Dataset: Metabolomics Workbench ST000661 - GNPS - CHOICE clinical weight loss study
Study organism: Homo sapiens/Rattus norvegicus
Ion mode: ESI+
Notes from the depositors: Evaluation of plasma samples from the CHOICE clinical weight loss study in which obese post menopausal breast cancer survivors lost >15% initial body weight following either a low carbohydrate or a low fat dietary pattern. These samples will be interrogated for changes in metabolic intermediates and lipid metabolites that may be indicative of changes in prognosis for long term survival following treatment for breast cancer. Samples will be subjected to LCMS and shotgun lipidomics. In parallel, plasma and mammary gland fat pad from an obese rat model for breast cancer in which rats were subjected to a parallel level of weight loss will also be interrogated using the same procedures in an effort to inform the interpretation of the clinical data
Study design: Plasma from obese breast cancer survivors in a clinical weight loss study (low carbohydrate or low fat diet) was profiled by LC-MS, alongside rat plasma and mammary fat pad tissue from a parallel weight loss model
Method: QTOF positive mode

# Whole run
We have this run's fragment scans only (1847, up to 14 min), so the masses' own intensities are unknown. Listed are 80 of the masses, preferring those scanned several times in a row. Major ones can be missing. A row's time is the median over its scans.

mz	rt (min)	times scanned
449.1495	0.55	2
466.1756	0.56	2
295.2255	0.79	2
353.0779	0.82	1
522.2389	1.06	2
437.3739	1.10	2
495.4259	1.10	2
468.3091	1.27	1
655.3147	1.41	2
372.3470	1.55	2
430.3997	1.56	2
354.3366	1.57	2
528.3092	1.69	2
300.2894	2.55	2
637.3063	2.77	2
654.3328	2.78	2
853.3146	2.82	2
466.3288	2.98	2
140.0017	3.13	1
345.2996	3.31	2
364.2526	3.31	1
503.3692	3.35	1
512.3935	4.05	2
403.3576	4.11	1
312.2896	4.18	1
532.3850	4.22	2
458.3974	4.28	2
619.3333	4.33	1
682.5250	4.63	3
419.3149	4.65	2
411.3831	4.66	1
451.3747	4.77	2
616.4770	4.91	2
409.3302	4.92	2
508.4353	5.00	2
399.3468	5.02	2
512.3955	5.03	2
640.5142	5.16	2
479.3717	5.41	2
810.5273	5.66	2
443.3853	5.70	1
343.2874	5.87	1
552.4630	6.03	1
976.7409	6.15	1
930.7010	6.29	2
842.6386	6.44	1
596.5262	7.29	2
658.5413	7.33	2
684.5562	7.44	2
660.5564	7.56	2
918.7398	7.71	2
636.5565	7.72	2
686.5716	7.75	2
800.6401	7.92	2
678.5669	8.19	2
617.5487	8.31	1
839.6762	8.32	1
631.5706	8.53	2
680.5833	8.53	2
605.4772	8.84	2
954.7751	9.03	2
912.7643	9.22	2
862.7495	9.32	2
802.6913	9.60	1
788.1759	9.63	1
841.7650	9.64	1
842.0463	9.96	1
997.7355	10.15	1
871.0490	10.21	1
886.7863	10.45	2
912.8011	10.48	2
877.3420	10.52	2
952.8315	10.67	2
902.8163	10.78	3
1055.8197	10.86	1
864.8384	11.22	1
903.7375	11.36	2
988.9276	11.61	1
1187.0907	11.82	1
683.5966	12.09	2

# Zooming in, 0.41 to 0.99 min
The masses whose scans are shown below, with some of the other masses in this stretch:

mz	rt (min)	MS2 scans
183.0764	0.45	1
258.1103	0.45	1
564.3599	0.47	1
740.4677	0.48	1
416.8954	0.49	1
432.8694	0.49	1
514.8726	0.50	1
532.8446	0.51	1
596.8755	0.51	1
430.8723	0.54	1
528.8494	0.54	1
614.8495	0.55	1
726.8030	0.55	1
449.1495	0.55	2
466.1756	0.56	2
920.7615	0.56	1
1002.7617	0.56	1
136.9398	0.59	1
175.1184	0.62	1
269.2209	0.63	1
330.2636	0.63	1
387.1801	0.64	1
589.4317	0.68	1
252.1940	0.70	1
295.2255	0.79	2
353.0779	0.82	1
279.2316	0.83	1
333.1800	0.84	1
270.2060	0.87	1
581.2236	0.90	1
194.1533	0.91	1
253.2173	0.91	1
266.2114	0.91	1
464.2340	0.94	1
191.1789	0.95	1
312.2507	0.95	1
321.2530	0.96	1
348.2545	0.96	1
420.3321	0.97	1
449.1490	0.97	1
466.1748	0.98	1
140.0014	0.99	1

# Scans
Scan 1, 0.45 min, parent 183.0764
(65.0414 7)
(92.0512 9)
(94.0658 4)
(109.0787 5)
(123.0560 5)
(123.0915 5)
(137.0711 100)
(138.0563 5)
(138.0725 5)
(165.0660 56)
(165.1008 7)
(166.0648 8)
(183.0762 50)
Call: C8H11N2O3+; most likely C8H10N2O3 as [M+H]+. No structure assigned. Confidence 0.94.
Assigned peaks:
m/z 94.0658 C6H8N+ loss of C2H3NO3
m/z 123.0560 C6H7N2O+ loss of C2H4O2
m/z 137.0711 C7H9N2O+ loss of CH2O2
m/z 138.0563 C7H8NO2+ loss of CH3NO
m/z 165.0660 C8H9N2O2+ loss of H2O
m/z 183.0762 C8H11N2O3+ (precursor)

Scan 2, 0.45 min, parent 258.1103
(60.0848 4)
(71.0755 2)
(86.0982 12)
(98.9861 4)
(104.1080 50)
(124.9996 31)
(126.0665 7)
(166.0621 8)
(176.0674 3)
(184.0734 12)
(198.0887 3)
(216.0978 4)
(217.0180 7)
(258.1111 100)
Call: Putatively Glycero-3-phosphocholine (C8H20NO6P, [M+H]+): C[N+](C)(C)CCOP(=O)([O-])OCC(O)CO. Belongs to Lipids and lipid-like molecules > Glycerophospholipids.
Assigned peaks:
m/z 104.1080 C5H14NO+
m/z 124.9996 C2H6O4P+
m/z 166.0621 C5H13NO3P+ loss of C3H8O3
m/z 184.0734 C5H15NO4P+ loss of C3H6O2
m/z 258.1111 C8H21NO6P+ (precursor)

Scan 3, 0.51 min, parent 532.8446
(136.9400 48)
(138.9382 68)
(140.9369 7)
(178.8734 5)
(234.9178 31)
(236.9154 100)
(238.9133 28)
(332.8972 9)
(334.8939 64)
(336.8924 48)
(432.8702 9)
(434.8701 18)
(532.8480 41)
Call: Reads as inorganic or metal-containing ion. Confidence 0.80.

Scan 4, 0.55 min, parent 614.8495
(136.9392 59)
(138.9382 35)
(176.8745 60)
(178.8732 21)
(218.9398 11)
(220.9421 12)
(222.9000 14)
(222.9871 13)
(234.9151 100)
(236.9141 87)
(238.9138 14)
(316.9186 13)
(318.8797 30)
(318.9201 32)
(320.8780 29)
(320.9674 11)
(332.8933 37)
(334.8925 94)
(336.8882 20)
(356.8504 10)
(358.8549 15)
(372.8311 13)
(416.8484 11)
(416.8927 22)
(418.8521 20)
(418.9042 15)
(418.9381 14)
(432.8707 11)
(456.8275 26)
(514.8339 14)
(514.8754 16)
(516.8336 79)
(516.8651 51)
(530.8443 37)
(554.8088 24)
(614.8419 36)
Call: Reads as inorganic or metal-containing ion. Confidence 0.80.

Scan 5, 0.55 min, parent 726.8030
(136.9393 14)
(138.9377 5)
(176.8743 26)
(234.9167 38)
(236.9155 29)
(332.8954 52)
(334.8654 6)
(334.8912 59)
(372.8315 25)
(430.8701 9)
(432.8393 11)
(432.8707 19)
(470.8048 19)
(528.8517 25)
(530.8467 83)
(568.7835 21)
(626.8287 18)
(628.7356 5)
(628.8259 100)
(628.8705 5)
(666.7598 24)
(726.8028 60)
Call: Likely salt cluster ion: C7H13O22P2Na6K2+. Confidence 0.54.

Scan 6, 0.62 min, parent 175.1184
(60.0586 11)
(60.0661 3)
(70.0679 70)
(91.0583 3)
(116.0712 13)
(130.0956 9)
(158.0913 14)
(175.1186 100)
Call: Best ion formula, uncertain: C6H15N4O2+. This scan alone may not settle the call.

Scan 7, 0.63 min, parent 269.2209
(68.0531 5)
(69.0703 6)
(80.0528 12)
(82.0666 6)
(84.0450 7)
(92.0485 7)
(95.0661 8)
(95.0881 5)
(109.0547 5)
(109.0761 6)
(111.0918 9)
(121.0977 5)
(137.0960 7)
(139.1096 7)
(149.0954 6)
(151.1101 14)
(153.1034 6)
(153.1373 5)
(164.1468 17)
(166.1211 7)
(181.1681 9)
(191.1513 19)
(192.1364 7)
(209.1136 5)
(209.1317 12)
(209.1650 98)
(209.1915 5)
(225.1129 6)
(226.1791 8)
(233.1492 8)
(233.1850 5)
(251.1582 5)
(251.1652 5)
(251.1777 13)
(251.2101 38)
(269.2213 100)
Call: Neutral losses: H2O to 251.2101. Fragments with one fitting formula: 111.0918 C6H11N2+, 109.0761 C6H9N2+, 69.0703 C5H9+. No formula scored well. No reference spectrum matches.

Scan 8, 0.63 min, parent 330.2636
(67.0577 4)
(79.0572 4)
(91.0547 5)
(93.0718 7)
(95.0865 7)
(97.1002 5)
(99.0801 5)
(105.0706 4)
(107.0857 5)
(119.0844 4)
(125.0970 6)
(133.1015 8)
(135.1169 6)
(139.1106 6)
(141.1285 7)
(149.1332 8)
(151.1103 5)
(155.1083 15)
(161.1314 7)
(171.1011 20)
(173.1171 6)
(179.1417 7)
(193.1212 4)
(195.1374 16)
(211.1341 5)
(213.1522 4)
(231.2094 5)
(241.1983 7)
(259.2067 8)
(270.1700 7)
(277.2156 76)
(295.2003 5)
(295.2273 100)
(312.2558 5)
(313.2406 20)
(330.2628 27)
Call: Composition C18H36NO4+; not identified further. Confidence 1.00.
Assigned peaks:
m/z 91.0547 C7H7+
m/z 95.0865 C7H11+
m/z 99.0801 C6H11O+
m/z 105.0706 C8H9+
m/z 107.0857 C8H11+
m/z 125.0970 C8H13O+
m/z 133.1015 C10H13+
m/z 135.1169 C10H15+
m/z 141.1285 C9H17O+
m/z 149.1332 C11H17+
m/z 171.1011 C9H15O3+
m/z 173.1171 C9H17O3+
m/z 259.2067 C18H27O+
m/z 277.2156 C18H29O2+ loss of 2 H2O + NH3
m/z 295.2273 C18H31O3+ loss of H2O + NH3
m/z 312.2558 C18H34NO3+ loss of H2O
m/z 330.2628 C18H36NO4+ (precursor)

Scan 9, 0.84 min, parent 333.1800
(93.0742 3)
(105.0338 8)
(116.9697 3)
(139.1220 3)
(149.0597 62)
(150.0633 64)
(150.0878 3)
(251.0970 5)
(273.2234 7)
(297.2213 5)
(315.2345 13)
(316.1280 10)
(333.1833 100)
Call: Best ion formula, uncertain: C18H25N2O4+. The call may need more than this one scan. Confidence 0.62.
Assigned peaks:
m/z 105.0338 C7H5O+
m/z 149.0597 C9H9O2+
m/z 333.1833 C18H25N2O4+ (precursor)

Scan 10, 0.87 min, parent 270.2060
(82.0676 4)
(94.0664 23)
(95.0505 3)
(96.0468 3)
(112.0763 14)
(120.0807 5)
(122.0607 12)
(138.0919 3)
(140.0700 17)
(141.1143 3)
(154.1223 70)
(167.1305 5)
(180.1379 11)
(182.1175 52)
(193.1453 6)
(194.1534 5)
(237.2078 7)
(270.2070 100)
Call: Best ion formula, uncertain: C15H28NO3+. Confidence 0.69.
Assigned peaks:
m/z 94.0664 C6H8N+
m/z 112.0763 C6H10NO+
m/z 120.0807 C8H10N+
m/z 122.0607 C7H8NO+
m/z 138.0919 C8H12NO+
m/z 140.0700 C7H10NO2+
m/z 154.1223 C9H16NO+
m/z 180.1379 C11H18NO+ loss of C4H10O2
m/z 182.1175 C10H16NO2+ loss of C5H12O
m/z 194.1534 C12H20NO+ loss of C3H8O2
m/z 270.2070 C15H28NO3+ (precursor)

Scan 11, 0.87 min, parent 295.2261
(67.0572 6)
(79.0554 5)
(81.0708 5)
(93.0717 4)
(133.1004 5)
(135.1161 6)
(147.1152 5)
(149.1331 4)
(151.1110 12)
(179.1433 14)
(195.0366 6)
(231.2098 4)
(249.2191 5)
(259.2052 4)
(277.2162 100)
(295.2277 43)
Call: C18H31O3+; most likely C18H30O3 as [M+H]+. No structure assigned. Confidence 0.86.
Assigned peaks:
m/z 79.0554 C6H7+
m/z 81.0708 C6H9+
m/z 149.1331 C11H17+
m/z 179.1433 C12H19O+
m/z 231.2098 C17H27+ loss of CH2O2 + H2O
m/z 259.2052 C18H27O+ loss of 2 H2O
m/z 277.2162 C18H29O2+ loss of H2O
m/z 295.2277 C18H31O3+ (precursor)

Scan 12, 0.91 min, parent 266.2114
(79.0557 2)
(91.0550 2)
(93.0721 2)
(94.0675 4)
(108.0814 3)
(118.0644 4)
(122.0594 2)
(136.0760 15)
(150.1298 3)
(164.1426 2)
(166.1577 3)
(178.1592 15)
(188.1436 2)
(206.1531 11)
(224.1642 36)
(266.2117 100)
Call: Composition C16H28NO2+; not identified further. Confidence 0.94.
Assigned peaks:
m/z 91.0550 C7H7+
m/z 108.0814 C7H10N+
m/z 118.0644 C8H8N+
m/z 122.0594 C7H8NO+
m/z 136.0760 C8H10NO+
m/z 178.1592 C12H20N+ loss of C4H8O2
m/z 188.1436 C13H18N+
m/z 206.1531 C13H20NO+ loss of C3H8O
m/z 224.1642 C13H22NO2+ loss of C3H6
m/z 266.2117 C16H28NO2+ (precursor)

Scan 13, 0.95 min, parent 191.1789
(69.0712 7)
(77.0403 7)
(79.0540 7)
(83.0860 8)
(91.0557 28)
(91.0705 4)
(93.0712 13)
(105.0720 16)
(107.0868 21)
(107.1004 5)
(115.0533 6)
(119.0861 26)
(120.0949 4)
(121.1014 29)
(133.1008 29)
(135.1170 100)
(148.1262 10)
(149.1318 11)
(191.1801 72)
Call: Composition C14H23+; not identified further. Confidence 1.00.
Assigned peaks:
m/z 79.0540 C6H7+
m/z 83.0860 C6H11+
m/z 93.0712 C7H9+ loss of C7H14
m/z 107.0868 C8H11+ loss of C6H12
m/z 119.0861 C9H11+ loss of C5H12
m/z 121.1014 C9H13+ loss of C5H10
m/z 133.1008 C10H13+ loss of C4H10
m/z 135.1170 C10H15+ loss of C4H8
m/z 149.1318 C11H17+ loss of C3H6
m/z 191.1801 C14H23+ (precursor)

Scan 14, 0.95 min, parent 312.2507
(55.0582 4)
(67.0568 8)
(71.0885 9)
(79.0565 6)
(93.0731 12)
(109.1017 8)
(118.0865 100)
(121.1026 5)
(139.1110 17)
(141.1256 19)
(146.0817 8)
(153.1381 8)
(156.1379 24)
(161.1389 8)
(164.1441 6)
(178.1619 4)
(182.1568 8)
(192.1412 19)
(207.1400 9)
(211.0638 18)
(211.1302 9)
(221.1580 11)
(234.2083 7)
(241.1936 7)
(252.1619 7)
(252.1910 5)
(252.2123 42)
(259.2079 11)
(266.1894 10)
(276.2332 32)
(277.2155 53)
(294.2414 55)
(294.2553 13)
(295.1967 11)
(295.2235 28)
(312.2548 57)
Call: Neutral losses: H2O to 294.2414, H2O + NH3 to 277.2155. Fragments with one fitting formula: 118.0865 C5H12NO2+, 109.1017 C8H13+. Tentative formulas, best first: C16H35NNaO3+ 0.12. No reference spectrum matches.

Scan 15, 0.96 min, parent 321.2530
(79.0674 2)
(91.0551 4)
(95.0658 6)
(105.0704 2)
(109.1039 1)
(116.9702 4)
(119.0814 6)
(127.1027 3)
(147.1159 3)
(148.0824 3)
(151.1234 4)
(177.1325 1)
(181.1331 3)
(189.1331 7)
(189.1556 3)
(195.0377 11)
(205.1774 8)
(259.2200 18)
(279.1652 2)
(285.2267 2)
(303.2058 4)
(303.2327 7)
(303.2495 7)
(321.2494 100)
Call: Fragments with one fitting formula: 151.1234 C9H15N2+, 119.0814 C4H11N2O2+, 105.0704 C8H9+, 91.0551 C7H7+. No formula scored well. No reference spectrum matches.

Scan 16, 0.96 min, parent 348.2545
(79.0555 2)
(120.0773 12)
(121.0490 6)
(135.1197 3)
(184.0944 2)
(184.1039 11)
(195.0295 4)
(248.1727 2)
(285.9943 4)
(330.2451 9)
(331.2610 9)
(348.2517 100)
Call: Neutral losses: H2O to 330.2451. Fragments with one fitting formula: 79.0555 C6H7+. No formula scored well. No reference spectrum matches.

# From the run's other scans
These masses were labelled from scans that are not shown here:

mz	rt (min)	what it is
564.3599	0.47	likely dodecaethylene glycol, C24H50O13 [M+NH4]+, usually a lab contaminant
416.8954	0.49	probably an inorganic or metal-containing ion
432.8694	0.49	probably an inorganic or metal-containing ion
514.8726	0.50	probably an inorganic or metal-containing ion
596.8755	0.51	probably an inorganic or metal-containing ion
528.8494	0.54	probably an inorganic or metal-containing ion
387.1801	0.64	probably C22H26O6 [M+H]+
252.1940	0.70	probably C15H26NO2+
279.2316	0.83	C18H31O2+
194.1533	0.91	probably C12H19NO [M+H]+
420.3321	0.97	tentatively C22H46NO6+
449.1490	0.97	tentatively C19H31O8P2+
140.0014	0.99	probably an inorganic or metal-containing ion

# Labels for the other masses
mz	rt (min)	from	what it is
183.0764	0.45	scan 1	probably C8H10N2O3 [M+H]+
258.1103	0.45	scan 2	putatively Glycero-3-phosphocholine, C8H20NO6P [M+H]+
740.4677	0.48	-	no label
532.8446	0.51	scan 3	probably an inorganic or metal-containing ion
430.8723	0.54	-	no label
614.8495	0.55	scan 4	probably an inorganic or metal-containing ion
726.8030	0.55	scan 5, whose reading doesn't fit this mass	no label
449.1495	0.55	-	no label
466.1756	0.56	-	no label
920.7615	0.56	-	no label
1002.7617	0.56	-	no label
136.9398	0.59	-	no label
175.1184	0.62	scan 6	tentatively C6H15N4O2+
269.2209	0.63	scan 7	no label
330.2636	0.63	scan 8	C18H36NO4+
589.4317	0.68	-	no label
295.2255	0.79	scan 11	probably C18H30O3 [M+H]+
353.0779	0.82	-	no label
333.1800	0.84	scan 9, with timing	tentatively C18H25N2O4+, though it may just be [M+K]+ of the molecule that gives 295.2255 (C18H30O3)
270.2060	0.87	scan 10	tentatively C15H28NO3+
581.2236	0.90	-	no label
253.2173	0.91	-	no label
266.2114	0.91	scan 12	C16H28NO2+
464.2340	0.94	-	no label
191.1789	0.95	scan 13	C14H23+
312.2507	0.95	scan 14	no label
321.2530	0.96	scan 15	no label
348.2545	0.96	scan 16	no label
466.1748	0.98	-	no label